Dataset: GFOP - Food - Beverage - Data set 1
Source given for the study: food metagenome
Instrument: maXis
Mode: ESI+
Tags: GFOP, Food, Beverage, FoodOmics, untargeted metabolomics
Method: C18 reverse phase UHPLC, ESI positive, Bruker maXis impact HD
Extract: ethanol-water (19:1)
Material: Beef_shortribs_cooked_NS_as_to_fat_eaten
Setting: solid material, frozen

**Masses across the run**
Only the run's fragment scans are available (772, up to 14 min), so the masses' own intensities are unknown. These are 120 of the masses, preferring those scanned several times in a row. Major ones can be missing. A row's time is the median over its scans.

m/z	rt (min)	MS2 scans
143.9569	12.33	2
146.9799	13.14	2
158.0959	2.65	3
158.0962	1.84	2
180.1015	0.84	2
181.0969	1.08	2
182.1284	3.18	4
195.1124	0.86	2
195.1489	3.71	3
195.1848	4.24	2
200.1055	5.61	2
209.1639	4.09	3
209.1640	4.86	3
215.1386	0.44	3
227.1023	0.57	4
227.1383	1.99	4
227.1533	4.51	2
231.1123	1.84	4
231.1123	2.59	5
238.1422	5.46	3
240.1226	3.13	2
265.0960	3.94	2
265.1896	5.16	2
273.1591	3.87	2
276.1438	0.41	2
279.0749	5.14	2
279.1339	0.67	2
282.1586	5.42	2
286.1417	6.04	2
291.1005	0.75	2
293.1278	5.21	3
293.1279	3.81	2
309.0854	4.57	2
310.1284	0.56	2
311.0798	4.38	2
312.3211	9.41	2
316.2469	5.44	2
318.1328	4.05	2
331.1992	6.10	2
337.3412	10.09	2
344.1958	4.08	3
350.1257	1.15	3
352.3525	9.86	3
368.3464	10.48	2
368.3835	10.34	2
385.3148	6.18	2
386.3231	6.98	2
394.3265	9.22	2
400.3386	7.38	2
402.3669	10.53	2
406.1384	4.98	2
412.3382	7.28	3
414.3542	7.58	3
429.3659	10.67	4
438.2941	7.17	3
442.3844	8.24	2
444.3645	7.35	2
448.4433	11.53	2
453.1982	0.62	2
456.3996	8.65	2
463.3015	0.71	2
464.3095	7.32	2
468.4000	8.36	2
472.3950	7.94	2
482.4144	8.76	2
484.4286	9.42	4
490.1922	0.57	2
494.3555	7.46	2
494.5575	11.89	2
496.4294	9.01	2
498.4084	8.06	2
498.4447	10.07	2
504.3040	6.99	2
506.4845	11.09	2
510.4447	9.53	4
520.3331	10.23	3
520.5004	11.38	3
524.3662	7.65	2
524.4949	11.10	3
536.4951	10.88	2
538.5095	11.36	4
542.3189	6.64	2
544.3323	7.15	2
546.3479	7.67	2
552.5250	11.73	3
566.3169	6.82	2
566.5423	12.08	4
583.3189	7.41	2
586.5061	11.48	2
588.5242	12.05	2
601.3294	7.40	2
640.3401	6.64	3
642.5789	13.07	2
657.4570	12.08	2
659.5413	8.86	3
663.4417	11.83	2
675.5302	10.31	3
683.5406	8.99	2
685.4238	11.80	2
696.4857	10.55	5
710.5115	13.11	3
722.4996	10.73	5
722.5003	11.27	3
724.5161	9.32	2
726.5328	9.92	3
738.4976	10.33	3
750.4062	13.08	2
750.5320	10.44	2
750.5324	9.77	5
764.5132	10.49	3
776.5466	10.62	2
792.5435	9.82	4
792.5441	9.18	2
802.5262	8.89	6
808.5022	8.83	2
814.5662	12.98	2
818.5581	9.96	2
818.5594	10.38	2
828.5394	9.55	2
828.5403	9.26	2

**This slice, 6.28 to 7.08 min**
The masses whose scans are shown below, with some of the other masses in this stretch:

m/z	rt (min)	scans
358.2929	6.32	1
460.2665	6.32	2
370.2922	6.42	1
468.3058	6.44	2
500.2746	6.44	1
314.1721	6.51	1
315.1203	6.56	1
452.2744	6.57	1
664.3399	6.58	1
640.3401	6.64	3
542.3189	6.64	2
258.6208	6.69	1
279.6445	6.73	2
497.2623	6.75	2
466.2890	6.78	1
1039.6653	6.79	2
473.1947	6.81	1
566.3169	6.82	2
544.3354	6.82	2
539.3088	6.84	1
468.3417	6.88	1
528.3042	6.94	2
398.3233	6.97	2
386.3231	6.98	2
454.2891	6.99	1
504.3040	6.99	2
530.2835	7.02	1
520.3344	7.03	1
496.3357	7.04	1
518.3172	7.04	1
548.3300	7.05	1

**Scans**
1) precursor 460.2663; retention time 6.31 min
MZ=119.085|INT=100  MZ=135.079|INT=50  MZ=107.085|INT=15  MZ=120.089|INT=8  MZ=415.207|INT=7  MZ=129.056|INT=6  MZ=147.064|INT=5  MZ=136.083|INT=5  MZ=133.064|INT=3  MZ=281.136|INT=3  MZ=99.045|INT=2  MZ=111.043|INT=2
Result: No confident formula. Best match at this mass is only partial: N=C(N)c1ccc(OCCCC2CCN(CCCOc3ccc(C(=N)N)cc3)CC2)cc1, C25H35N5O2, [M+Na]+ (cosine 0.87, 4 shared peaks).

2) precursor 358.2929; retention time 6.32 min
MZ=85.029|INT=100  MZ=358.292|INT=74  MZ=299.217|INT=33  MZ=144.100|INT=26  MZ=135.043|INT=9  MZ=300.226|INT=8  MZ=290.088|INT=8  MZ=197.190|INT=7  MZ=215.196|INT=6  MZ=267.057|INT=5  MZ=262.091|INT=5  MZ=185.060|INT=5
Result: CAR 13:0, C20H39NO4, [M+H]+; acylcarnitine by its class-specific fragments. Branching and the place of the chain on the backbone are not determined.
Peaks:
- 85.029: C4H5O2+
- 135.043: C8H7O2+
- 144.100: C7H14NO2+
- 197.190: C13H25O+ (loss of C7H15NO3)
- 299.217: C17H31O4+ (loss of C3H9N)
- 358.292: C20H40NO4+ precursor

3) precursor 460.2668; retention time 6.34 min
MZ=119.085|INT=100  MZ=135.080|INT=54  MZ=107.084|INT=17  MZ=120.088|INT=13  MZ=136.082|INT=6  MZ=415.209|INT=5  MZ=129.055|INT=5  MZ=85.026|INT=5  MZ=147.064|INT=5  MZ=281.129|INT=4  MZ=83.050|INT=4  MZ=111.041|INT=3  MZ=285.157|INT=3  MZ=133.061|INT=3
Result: No confident formula. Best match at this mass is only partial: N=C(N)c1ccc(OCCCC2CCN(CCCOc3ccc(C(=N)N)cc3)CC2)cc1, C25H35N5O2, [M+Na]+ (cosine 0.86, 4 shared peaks).

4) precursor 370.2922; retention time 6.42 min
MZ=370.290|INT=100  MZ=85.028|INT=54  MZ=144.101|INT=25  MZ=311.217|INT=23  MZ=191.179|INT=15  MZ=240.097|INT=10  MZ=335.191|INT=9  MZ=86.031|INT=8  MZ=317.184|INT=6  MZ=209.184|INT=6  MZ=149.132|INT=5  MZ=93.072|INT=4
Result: CAR 14:1, C21H39NO4, [M+H]+; acylcarnitine by its class-specific fragments. The chain is known only by its carbons and double bonds.
Peaks:
- 85.028: C4H5O2+
- 144.101: C7H14NO2+
- 149.132: C11H17+
- 191.179: C14H23+ (loss of C7H17NO4)
- 311.217: C18H31O4+ (loss of C3H9N)
- 370.290: C21H40NO4+ precursor

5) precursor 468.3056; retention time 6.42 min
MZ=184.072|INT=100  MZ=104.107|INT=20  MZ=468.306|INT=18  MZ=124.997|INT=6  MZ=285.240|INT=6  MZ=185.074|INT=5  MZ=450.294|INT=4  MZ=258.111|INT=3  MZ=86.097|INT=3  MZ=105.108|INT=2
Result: [M+H]+ of LPC 14:0, C22H46NO7P (rule-based lipid annotation).
Peaks:
- 104.107: C5H14NO+
- 124.997: C2H6O4P+
- 184.072: C5H15NO4P+
- 285.240: C17H33O3+ (loss of C5H14NO4P)
- 450.294: C22H45NO6P+ (loss of H2O)
- 468.306: C22H47NO7P+ precursor

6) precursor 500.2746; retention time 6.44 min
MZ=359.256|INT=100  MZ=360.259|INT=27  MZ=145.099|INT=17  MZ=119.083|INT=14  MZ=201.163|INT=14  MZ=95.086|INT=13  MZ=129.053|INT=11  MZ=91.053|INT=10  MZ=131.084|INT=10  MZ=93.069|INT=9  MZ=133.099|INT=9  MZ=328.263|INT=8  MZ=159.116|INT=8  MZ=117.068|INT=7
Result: LPE 20:5, C25H42NO7P, [M+H]+; lysophosphatidylethanolamine by its class-specific fragments. The chain is known only by its carbons and double bonds.
Peaks:
- 91.053: C7H7+
- 93.069: C7H9+
- 95.086: C7H11+
- 117.068: C9H9+
- 119.083: C9H11+
- 129.053: C6H9O3+
- 131.084: C10H11+
- 133.099: C10H13+
- 145.099: C11H13+
- 159.116: C12H15+
- 201.163: C15H21+
- 328.263: C22H34NO+ (loss of C3H9O6P)
- 359.256: C23H35O3+ (loss of C2H8NO4P)

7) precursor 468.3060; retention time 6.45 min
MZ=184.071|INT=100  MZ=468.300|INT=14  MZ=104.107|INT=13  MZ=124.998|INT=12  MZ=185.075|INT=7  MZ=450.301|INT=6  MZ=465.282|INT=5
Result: Lipid: LPC 14:0 (C22H46NO7P, [M+H]+). The spectrum gives chain length, not branching or attachment site.
Peaks:
- 104.107: C5H14NO+
- 124.998: C2H6O4P+
- 184.071: C5H15NO4P+
- 450.301: C22H45NO6P+ (loss of H2O)

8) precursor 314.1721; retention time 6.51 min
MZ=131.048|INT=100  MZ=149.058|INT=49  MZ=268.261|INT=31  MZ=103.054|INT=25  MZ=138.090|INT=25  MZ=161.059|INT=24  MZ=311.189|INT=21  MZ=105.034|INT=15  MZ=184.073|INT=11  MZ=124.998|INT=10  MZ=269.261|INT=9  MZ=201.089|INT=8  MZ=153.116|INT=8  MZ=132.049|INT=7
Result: Ion formula probably C19H24NO3+. This scan alone may not settle the call. Estimated probability 0.71.
Peaks:
- 103.054: C8H7+
- 105.034: C7H5O+
- 131.048: C9H7O+ (loss of C10H17NO2)
- 138.090: C8H12NO+ (loss of C11H12O2)
- 149.058: C9H9O2+ (loss of C10H15NO)
- 161.059: C10H9O2+ (loss of C9H15NO)
- 201.089: C13H13O2+ (loss of C6H11NO)

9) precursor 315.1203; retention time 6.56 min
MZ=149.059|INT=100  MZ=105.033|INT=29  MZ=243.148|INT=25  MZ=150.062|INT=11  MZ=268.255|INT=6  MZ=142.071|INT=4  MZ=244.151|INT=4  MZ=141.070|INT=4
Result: [M+H]+ of C18H18O5; best candidate, uncertain: Diethylene glycol dibenzoate, O=C(OCCOCCOC(=O)c1ccccc1)c1ccccc1. Estimated probability 0.67.
Candidates for C18H18O5 [M+H]+, with the chance of each:
- Diethylene glycol dibenzoate, O=C(OCCOCCOC(=O)c1ccccc1)c1ccccc1 (67%)
- something else (33%)
Peaks:
- 105.033: C7H5O+
- 141.070: C11H9+ (loss of C7H10O5)
- 149.059: C9H9O2+ (loss of C9H10O3)

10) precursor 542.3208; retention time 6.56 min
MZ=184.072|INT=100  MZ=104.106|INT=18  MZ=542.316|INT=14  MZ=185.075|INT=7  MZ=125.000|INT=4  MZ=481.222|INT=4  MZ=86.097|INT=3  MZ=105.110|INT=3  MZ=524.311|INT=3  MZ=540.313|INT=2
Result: LPC 20:5, C28H48NO7P, [M+H]+; lysophosphatidylcholine by its class-specific fragments. The chain is known only by its carbons and double bonds.
Peaks:
- 104.106: C5H14NO+
- 125.000: C2H6O4P+
- 184.072: C5H15NO4P+

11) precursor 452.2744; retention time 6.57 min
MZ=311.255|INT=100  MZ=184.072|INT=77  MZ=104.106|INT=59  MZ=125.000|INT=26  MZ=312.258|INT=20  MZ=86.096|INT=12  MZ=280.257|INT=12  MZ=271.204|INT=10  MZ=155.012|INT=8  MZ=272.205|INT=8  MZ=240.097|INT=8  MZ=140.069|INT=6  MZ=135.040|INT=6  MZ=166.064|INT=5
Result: Ion formula C21H43NO7P+; adduct and structure open. Estimated probability 0.97. Class: Glycerophospholipids. This scan alone may not settle the call.
Peaks:
- 86.096: C5H12N+
- 104.106: C5H14NO+
- 125.000: C2H6O4P+
- 140.069: C7H10NO2+
- 166.064: C12H8N+
- 184.072: C5H15NO4P+
- 240.097: C8H19NO5P+
- 271.204: C19H27O+
- 311.255: C19H35O3+ (loss of C2H8NO4P)

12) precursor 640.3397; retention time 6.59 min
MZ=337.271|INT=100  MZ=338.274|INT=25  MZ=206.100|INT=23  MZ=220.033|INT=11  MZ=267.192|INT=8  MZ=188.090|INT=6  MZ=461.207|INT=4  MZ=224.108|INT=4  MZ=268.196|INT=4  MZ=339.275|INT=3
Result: C29H55NO12P+; most likely C29H54NO12P as [M+H]+. No structure assigned. Estimated probability 0.96. Class: Glycerophospholipids.
Candidates for C29H54NO12P [M+H]+, with the chance of each:
- CCCCCC=CCC=CCCCCCCCC(=O)OC(CO)COP(=O)(O)OCCNCC1(O)OCC(O)C(O)C1O (19%)
- CCCCCC=CCC=CCCCCCCCC(=O)OCC(O)COP(=O)(O)OCCNCC1(O)OCC(O)C(O)C1O (18%)
- something else (63%)
Peaks:
- 188.090: C8H14NO4+
- 206.100: C8H16NO5+
- 267.192: C16H27O3+
- 337.271: C21H37O3+
- 461.207: C18H38O11P+ (loss of C11H17NO)

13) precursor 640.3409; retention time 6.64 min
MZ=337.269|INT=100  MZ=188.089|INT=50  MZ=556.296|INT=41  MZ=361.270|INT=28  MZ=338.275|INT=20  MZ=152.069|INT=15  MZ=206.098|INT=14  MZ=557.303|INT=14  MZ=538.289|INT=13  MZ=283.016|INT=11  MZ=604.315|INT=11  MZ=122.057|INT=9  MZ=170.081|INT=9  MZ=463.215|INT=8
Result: C29H55NO12P+; most likely C29H54NO12P as [M+H]+. No structure assigned. Estimated probability 0.95. Class: Glycerophospholipids.
Candidates for C29H54NO12P [M+H]+, with the chance of each:
- CCCCCC=CCC=CCCCCCCCC(=O)OCC(O)COP(=O)(O)OCCNCC1(O)OCC(O)C(O)C1O (44%)
- CCCCCC=CCC=CCCCCCCCC(=O)OC(CO)COP(=O)(O)OCCNCC1(O)OCC(O)C(O)C1O (27%)
- Hexosyl LPE 18:2, CCCCCC=CCC=CCCCCCCCC(=O)OC(CO)COP(=O)(O)OCCNC1OC(CO)C(O)C(O)C1O (6%)
- something else (23%)
Peaks:
- 152.069: C8H10NO2+
- 170.081: C8H12NO3+
- 188.089: C8H14NO4+
- 337.269: C21H37O3+
- 361.270: C23H37O3+
- 556.296: C28H47NO8P+
- 604.315: C29H51NO10P+ (loss of 2 H2O)

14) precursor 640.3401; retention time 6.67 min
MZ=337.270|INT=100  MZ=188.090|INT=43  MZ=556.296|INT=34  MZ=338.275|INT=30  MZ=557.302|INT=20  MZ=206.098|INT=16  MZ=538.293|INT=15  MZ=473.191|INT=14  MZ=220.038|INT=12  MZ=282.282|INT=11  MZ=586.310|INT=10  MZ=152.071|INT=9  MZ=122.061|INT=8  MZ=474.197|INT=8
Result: C29H55NO12P+; most likely C29H54NO12P as [M+H]+. No structure assigned. Estimated probability 0.95. Class: Glycerophospholipids.
Candidates for C29H54NO12P [M+H]+, with the chance of each:
- CCCCCC=CCC=CCCCCCCCC(=O)OCC(O)COP(=O)(O)OCCNCC1(O)OCC(O)C(O)C1O (44%)
- CCCCCC=CCC=CCCCCCCCC(=O)OC(CO)COP(=O)(O)OCCNCC1(O)OCC(O)C(O)C1O (27%)
- Hexosyl LPE 18:2, CCCCCC=CCC=CCCCCCCCC(=O)OC(CO)COP(=O)(O)OCCNC1OC(CO)C(O)C(O)C1O (6%)
- something else (23%)
Peaks:
- 122.061: C7H8NO+
- 152.071: C8H10NO2+
- 188.090: C8H14NO4+
- 337.270: C21H37O3+
- 556.296: C28H47NO8P+
- 557.302: C25H50O11P+ (loss of C4H5NO)
- 586.310: C29H49NO9P+ (loss of 3 H2O)

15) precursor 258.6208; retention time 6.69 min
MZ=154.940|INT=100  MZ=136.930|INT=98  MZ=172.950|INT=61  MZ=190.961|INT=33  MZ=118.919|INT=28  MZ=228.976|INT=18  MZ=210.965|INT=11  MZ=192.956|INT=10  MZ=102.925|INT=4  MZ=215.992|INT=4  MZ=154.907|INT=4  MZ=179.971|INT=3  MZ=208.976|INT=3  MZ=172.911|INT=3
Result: Reads as inorganic or metal-containing ion. Estimated probability 0.80.

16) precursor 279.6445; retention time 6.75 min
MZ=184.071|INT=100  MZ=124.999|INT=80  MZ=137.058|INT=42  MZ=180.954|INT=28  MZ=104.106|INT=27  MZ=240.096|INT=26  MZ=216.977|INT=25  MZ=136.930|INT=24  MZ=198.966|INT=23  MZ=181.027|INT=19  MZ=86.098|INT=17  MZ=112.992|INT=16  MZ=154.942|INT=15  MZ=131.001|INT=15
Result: No confident formula. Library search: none.

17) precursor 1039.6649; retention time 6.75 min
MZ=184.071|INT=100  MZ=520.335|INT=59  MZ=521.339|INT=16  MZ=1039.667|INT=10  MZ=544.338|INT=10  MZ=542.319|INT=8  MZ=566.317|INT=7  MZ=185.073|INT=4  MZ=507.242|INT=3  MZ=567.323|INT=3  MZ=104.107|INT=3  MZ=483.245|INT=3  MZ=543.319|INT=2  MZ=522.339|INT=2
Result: Ion formula probably C52H101N2O14P2+. Estimated probability 0.78.
Peaks:
- 184.071: C5H15NO4P+
- 1039.667: C52H101N2O14P2+ precursor

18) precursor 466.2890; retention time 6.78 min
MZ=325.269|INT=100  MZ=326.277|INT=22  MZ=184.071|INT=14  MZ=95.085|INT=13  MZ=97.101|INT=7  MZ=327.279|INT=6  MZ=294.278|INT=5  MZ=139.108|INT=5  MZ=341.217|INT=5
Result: Ion formula C22H45NO7P+; adduct and structure open. Estimated probability 1.00. Class: Glycerophospholipids.
Peaks:
- 95.085: C7H11+
- 97.101: C7H13+
- 184.071: C5H15NO4P+
- 294.278: C19H36NO+ (loss of C3H9O6P)
- 325.269: C20H37O3+ (loss of C2H8NO4P)

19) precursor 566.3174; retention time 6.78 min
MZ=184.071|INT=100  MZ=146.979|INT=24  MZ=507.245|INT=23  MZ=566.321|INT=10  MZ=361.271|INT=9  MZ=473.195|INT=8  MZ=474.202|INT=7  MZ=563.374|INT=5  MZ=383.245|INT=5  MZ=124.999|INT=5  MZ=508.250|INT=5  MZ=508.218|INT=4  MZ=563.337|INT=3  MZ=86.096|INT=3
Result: Ion formula C28H50NNaO7P+; adduct and structure open. Estimated probability 1.00. Class: Glycerophospholipids.
Peaks:
- 507.245: C25H41NaO7P+ (loss of C3H9N)
- 566.321: C28H50NNaO7P+ precursor

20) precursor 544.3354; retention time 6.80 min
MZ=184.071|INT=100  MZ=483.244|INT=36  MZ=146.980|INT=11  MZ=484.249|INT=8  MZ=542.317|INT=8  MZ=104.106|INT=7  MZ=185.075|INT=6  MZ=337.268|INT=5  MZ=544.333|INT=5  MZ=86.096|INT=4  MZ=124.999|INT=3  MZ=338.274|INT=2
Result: Probably LPC 20:4, C28H50NO7P, as [M+H]+. Estimated probability 0.73.
Peaks:
- 86.096: C5H12N+
- 104.106: C5H14NO+
- 184.071: C5H15NO4P+
- 544.333: C28H51NO7P+ precursor

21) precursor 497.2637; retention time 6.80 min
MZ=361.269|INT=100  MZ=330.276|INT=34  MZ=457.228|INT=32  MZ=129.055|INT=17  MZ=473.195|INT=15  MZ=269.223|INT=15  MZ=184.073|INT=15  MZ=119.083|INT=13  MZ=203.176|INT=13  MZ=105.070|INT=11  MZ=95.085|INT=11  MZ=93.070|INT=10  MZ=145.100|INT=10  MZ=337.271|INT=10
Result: Small ions: 93.070 C7H9+. No confident formula. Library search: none.

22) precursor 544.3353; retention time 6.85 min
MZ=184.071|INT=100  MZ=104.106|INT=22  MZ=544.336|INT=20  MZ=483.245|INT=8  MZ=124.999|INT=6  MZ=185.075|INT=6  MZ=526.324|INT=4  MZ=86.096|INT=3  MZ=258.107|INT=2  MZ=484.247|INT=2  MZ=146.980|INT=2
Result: Probably LPC 20:4, C28H50NO7P, as [M+H]+. Estimated probability 0.73.
Peaks:
- 104.106: C5H14NO+
- 124.999: C2H6O4P+
- 184.071: C5H15NO4P+
- 526.324: C28H49NO6P+ (loss of H2O)
- 544.336: C28H51NO7P+ precursor

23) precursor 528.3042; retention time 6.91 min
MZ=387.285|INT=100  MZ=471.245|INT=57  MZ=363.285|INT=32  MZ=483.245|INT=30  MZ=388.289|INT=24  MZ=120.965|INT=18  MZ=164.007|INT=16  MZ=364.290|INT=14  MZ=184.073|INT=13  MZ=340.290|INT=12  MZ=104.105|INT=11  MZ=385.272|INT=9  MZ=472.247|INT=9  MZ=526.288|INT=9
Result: Ion formula probably C27H47NO7P+. Estimated probability 0.76. Class: Glycerophospholipids.
Peaks:
- 104.105: C5H14NO+
- 363.285: C23H39O3+ (loss of C4H8NO4P)
- 387.285: C25H39O3+ (loss of C2H8NO4P)
- 471.245: C24H40O7P+ (loss of C3H7N)
- 483.245: C25H40O7P+ (loss of C2H7N)

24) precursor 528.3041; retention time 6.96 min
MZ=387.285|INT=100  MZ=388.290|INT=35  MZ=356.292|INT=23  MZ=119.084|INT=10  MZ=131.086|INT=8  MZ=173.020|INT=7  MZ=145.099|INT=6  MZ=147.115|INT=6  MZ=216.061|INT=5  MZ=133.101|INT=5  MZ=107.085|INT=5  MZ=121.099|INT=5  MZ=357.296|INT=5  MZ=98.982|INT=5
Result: Fragments are those of a lysophosphatidylethanolamine. Mass fits LPE 22:5, C27H46NO7P, as [M+H]+. Double-bond position and branching are not determined.
Peaks:
- 98.982: H4O4P+
- 107.085: C8H11+
- 119.084: C9H11+
- 121.099: C9H13+
- 131.086: C10H11+
- 133.101: C10H13+
- 145.099: C11H13+
- 147.115: C11H15+
- 216.061: C5H15NO6P+
- 356.292: C24H38NO+ (loss of C3H9O6P)
- 387.285: C25H39O3+ (loss of C2H8NO4P)

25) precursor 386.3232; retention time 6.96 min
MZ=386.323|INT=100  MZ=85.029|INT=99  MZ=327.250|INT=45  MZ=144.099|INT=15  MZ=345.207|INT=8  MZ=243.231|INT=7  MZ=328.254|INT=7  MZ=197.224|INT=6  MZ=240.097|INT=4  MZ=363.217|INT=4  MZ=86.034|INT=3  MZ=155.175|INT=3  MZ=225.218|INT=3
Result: Level 3: CAR 15:0 | C22H43NO4 | [M+H]+. Branching and the place of the chain on the backbone are not determined.
Peaks:
- 85.029: C4H5O2+
- 197.224: C14H29+ (loss of C8H15NO4)
- 243.231: C15H31O2+ (loss of C7H13NO2)
- 327.250: C19H35O4+ (loss of C3H9N)
- 386.323: C22H44NO4+ precursor

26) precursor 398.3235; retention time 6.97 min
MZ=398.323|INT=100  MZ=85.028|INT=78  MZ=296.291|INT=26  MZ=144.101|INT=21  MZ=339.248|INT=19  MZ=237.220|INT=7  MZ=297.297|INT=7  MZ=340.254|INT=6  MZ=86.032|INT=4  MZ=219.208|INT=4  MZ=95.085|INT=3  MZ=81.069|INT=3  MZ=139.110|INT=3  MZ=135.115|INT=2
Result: Lipid: CAR 16:1 (C23H43NO4, [M+H]+). Double-bond position and branching are not determined.
Peaks:
- 85.028: C4H5O2+
- 95.085: C7H11+
- 144.101: C7H14NO2+
- 219.208: C16H27+ (loss of C7H17NO4)
- 237.220: C16H29O+ (loss of C7H15NO3)
- 296.291: C19H38NO+ (loss of C4H6O3)
- 339.248: C20H35O4+ (loss of C3H9N)
- 398.323: C23H44NO4+ precursor

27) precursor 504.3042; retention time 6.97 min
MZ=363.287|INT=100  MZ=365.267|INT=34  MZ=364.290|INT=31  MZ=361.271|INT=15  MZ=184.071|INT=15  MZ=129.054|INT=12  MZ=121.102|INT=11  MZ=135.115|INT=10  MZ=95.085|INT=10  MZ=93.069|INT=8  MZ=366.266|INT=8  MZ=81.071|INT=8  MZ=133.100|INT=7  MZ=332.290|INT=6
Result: Ion formula C25H47NO7P+; adduct and structure open. Estimated probability 1.00. Class: Glycerophospholipids.
Peaks:
- 81.071: C6H9+
- 93.069: C7H9+
- 95.085: C7H11+
- 121.102: C9H13+
- 129.054: C6H9O3+
- 133.100: C10H13+
- 135.115: C10H15+
- 184.071: C5H15NO4P+
- 361.271: C23H37O3+
- 363.287: C23H39O3+ (loss of C2H8NO4P)
- 365.267: C22H37O4+ (loss of C3H10NO3P)

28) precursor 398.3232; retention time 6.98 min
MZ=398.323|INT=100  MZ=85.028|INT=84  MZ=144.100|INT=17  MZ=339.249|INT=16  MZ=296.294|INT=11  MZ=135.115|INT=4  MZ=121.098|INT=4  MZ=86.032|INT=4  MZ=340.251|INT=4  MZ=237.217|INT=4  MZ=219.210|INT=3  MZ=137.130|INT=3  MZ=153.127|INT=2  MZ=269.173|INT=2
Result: Fragments are those of a acylcarnitine. Mass fits CAR 16:1, C23H43NO4, as [M+H]+. The chain is known only by its carbons and double bonds.
Peaks:
- 85.028: C4H5O2+
- 135.115: C10H15+
- 144.100: C7H14NO2+
- 296.294: C19H38NO+ (loss of C4H6O3)
- 339.249: C20H35O4+ (loss of C3H9N)
- 398.323: C23H44NO4+ precursor

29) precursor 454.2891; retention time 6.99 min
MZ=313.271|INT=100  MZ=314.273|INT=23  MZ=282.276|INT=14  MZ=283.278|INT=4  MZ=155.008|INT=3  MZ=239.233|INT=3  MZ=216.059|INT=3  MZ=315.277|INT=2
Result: [M+H]+ of LPE 16:0, C21H44NO7P (rule-based lipid annotation).
Peaks:
- 282.276: C18H36NO+ (loss of C3H9O6P)
- 313.271: C19H37O3+ (loss of C2H8NO4P)

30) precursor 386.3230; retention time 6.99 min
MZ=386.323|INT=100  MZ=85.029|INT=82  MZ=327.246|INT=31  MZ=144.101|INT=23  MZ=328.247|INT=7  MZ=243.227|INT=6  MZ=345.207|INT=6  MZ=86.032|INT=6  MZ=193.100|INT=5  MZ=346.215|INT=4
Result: Ion formula C22H44NO4+; adduct and structure open. Estimated probability 1.00. Class: Fatty Acyls.
Peaks:
- 85.029: C4H5O2+
- 144.101: C7H14NO2+
- 386.323: C22H44NO4+ precursor

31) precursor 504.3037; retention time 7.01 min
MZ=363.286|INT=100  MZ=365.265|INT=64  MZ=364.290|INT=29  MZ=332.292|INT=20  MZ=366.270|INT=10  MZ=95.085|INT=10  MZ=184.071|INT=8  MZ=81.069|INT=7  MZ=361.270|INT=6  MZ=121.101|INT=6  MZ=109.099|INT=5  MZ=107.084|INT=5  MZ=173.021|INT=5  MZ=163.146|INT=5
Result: Ion formula C25H47NO7P+; adduct and structure open. Estimated probability 1.00. Class: Glycerophospholipids.
Peaks:
- 81.069: C6H9+
- 95.085: C7H11+
- 107.084: C8H11+
- 109.099: C8H13+
- 121.101: C9H13+
- 163.146: C12H19+
- 184.071: C5H15NO4P+
- 332.292: C22H38NO+ (loss of C3H9O6P)
- 361.270: C23H37O3+
- 363.286: C23H39O3+ (loss of C2H8NO4P)
- 365.265: C22H37O4+ (loss of C3H10NO3P)

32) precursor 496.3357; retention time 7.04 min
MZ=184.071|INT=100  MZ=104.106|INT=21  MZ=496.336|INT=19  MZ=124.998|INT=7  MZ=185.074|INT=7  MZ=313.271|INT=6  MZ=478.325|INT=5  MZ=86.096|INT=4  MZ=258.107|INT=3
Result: Lipid: LPC 16:0 (C24H50NO7P, [M+H]+). Branching and the place of the chain on the backbone are not determined.
Peaks:
- 104.106: C5H14NO+
- 124.998: C2H6O4P+
- 184.071: C5H15NO4P+
- 313.271: C19H37O3+ (loss of C5H14NO4P)
- 478.325: C24H49NO6P+ (loss of H2O)
- 496.336: C24H51NO7P+ precursor

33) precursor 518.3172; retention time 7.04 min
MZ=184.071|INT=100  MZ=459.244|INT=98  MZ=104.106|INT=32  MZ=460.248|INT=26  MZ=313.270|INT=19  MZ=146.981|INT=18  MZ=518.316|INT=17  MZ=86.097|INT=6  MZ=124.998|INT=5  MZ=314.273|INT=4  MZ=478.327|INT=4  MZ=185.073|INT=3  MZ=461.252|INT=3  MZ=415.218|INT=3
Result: Appears at about the same time as scan 32, and the two masses fit one molecule, C24H50NO7P, as [M+H]+ there and [M+Na]+ here. So this ion is probably C24H50NNaO7P+.
Peaks:
- 86.097: C5H12N+
- 104.106: C5H14NO+
- 146.981: C2H5NaO4P+
- 313.270: C19H37O3+
- 459.244: C21H41NaO7P+ (loss of C3H9N)

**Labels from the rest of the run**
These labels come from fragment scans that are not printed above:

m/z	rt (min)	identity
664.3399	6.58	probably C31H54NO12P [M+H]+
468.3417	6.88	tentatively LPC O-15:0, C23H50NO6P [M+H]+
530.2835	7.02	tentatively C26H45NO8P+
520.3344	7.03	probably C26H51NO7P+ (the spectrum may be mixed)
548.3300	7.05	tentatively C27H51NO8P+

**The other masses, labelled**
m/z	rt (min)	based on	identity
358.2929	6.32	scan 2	CAR 13:0, C20H39NO4 [M+H]+
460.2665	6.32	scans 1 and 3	not assigned
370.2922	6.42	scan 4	CAR 14:1, C21H39NO4 [M+H]+
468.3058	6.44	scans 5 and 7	LPC 14:0, C22H46NO7P [M+H]+
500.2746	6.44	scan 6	LPE 20:5, C25H42NO7P [M+H]+
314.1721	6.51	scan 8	tentatively C19H24NO3+
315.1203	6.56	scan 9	tentatively Diethylene glycol dibenzoate, C18H18O5 [M+H]+, usually a lab contaminant
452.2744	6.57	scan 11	probably C21H43NO7P+
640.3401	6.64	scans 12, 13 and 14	probably C29H54NO12P [M+H]+
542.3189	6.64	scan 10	LPC 20:5, C28H48NO7P [M+H]+
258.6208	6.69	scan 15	probably an inorganic or metal-containing ion
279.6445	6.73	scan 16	not assigned
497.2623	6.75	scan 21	not assigned
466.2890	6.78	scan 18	C22H45NO7P+
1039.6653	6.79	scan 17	tentatively C52H101N2O14P2+
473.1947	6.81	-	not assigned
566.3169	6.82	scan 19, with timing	probably [M+Na]+ of the molecule that gives 544.3354 (likely LPC 20:4)
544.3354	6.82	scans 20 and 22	likely LPC 20:4, C28H50NO7P [M+H]+
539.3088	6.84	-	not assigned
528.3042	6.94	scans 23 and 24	LPE 22:5, C27H46NO7P [M+H]+
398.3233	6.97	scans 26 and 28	CAR 16:1, C23H43NO4 [M+H]+
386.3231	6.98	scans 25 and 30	CAR 15:0, C22H43NO4 [M+H]+
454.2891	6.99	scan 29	LPE 16:0, C21H44NO7P [M+H]+
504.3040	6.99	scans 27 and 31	C25H47NO7P+
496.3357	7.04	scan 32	LPC 16:0, C24H50NO7P [M+H]+
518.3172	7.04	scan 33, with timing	probably [M+Na]+ of the molecule that gives 496.3357 (LPC 16:0)

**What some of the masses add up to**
- At 6.82 min, 2 masses probably come from one molecule, likely LPC 20:4 (C28H50NO7P): 544.3354 [M+H]+ and 566.3169 [M+Na]+.
- At 7.04 min, 2 masses probably come from one molecule, LPC 16:0 (C24H50NO7P): 496.3357 [M+H]+ and 518.3172 [M+Na]+.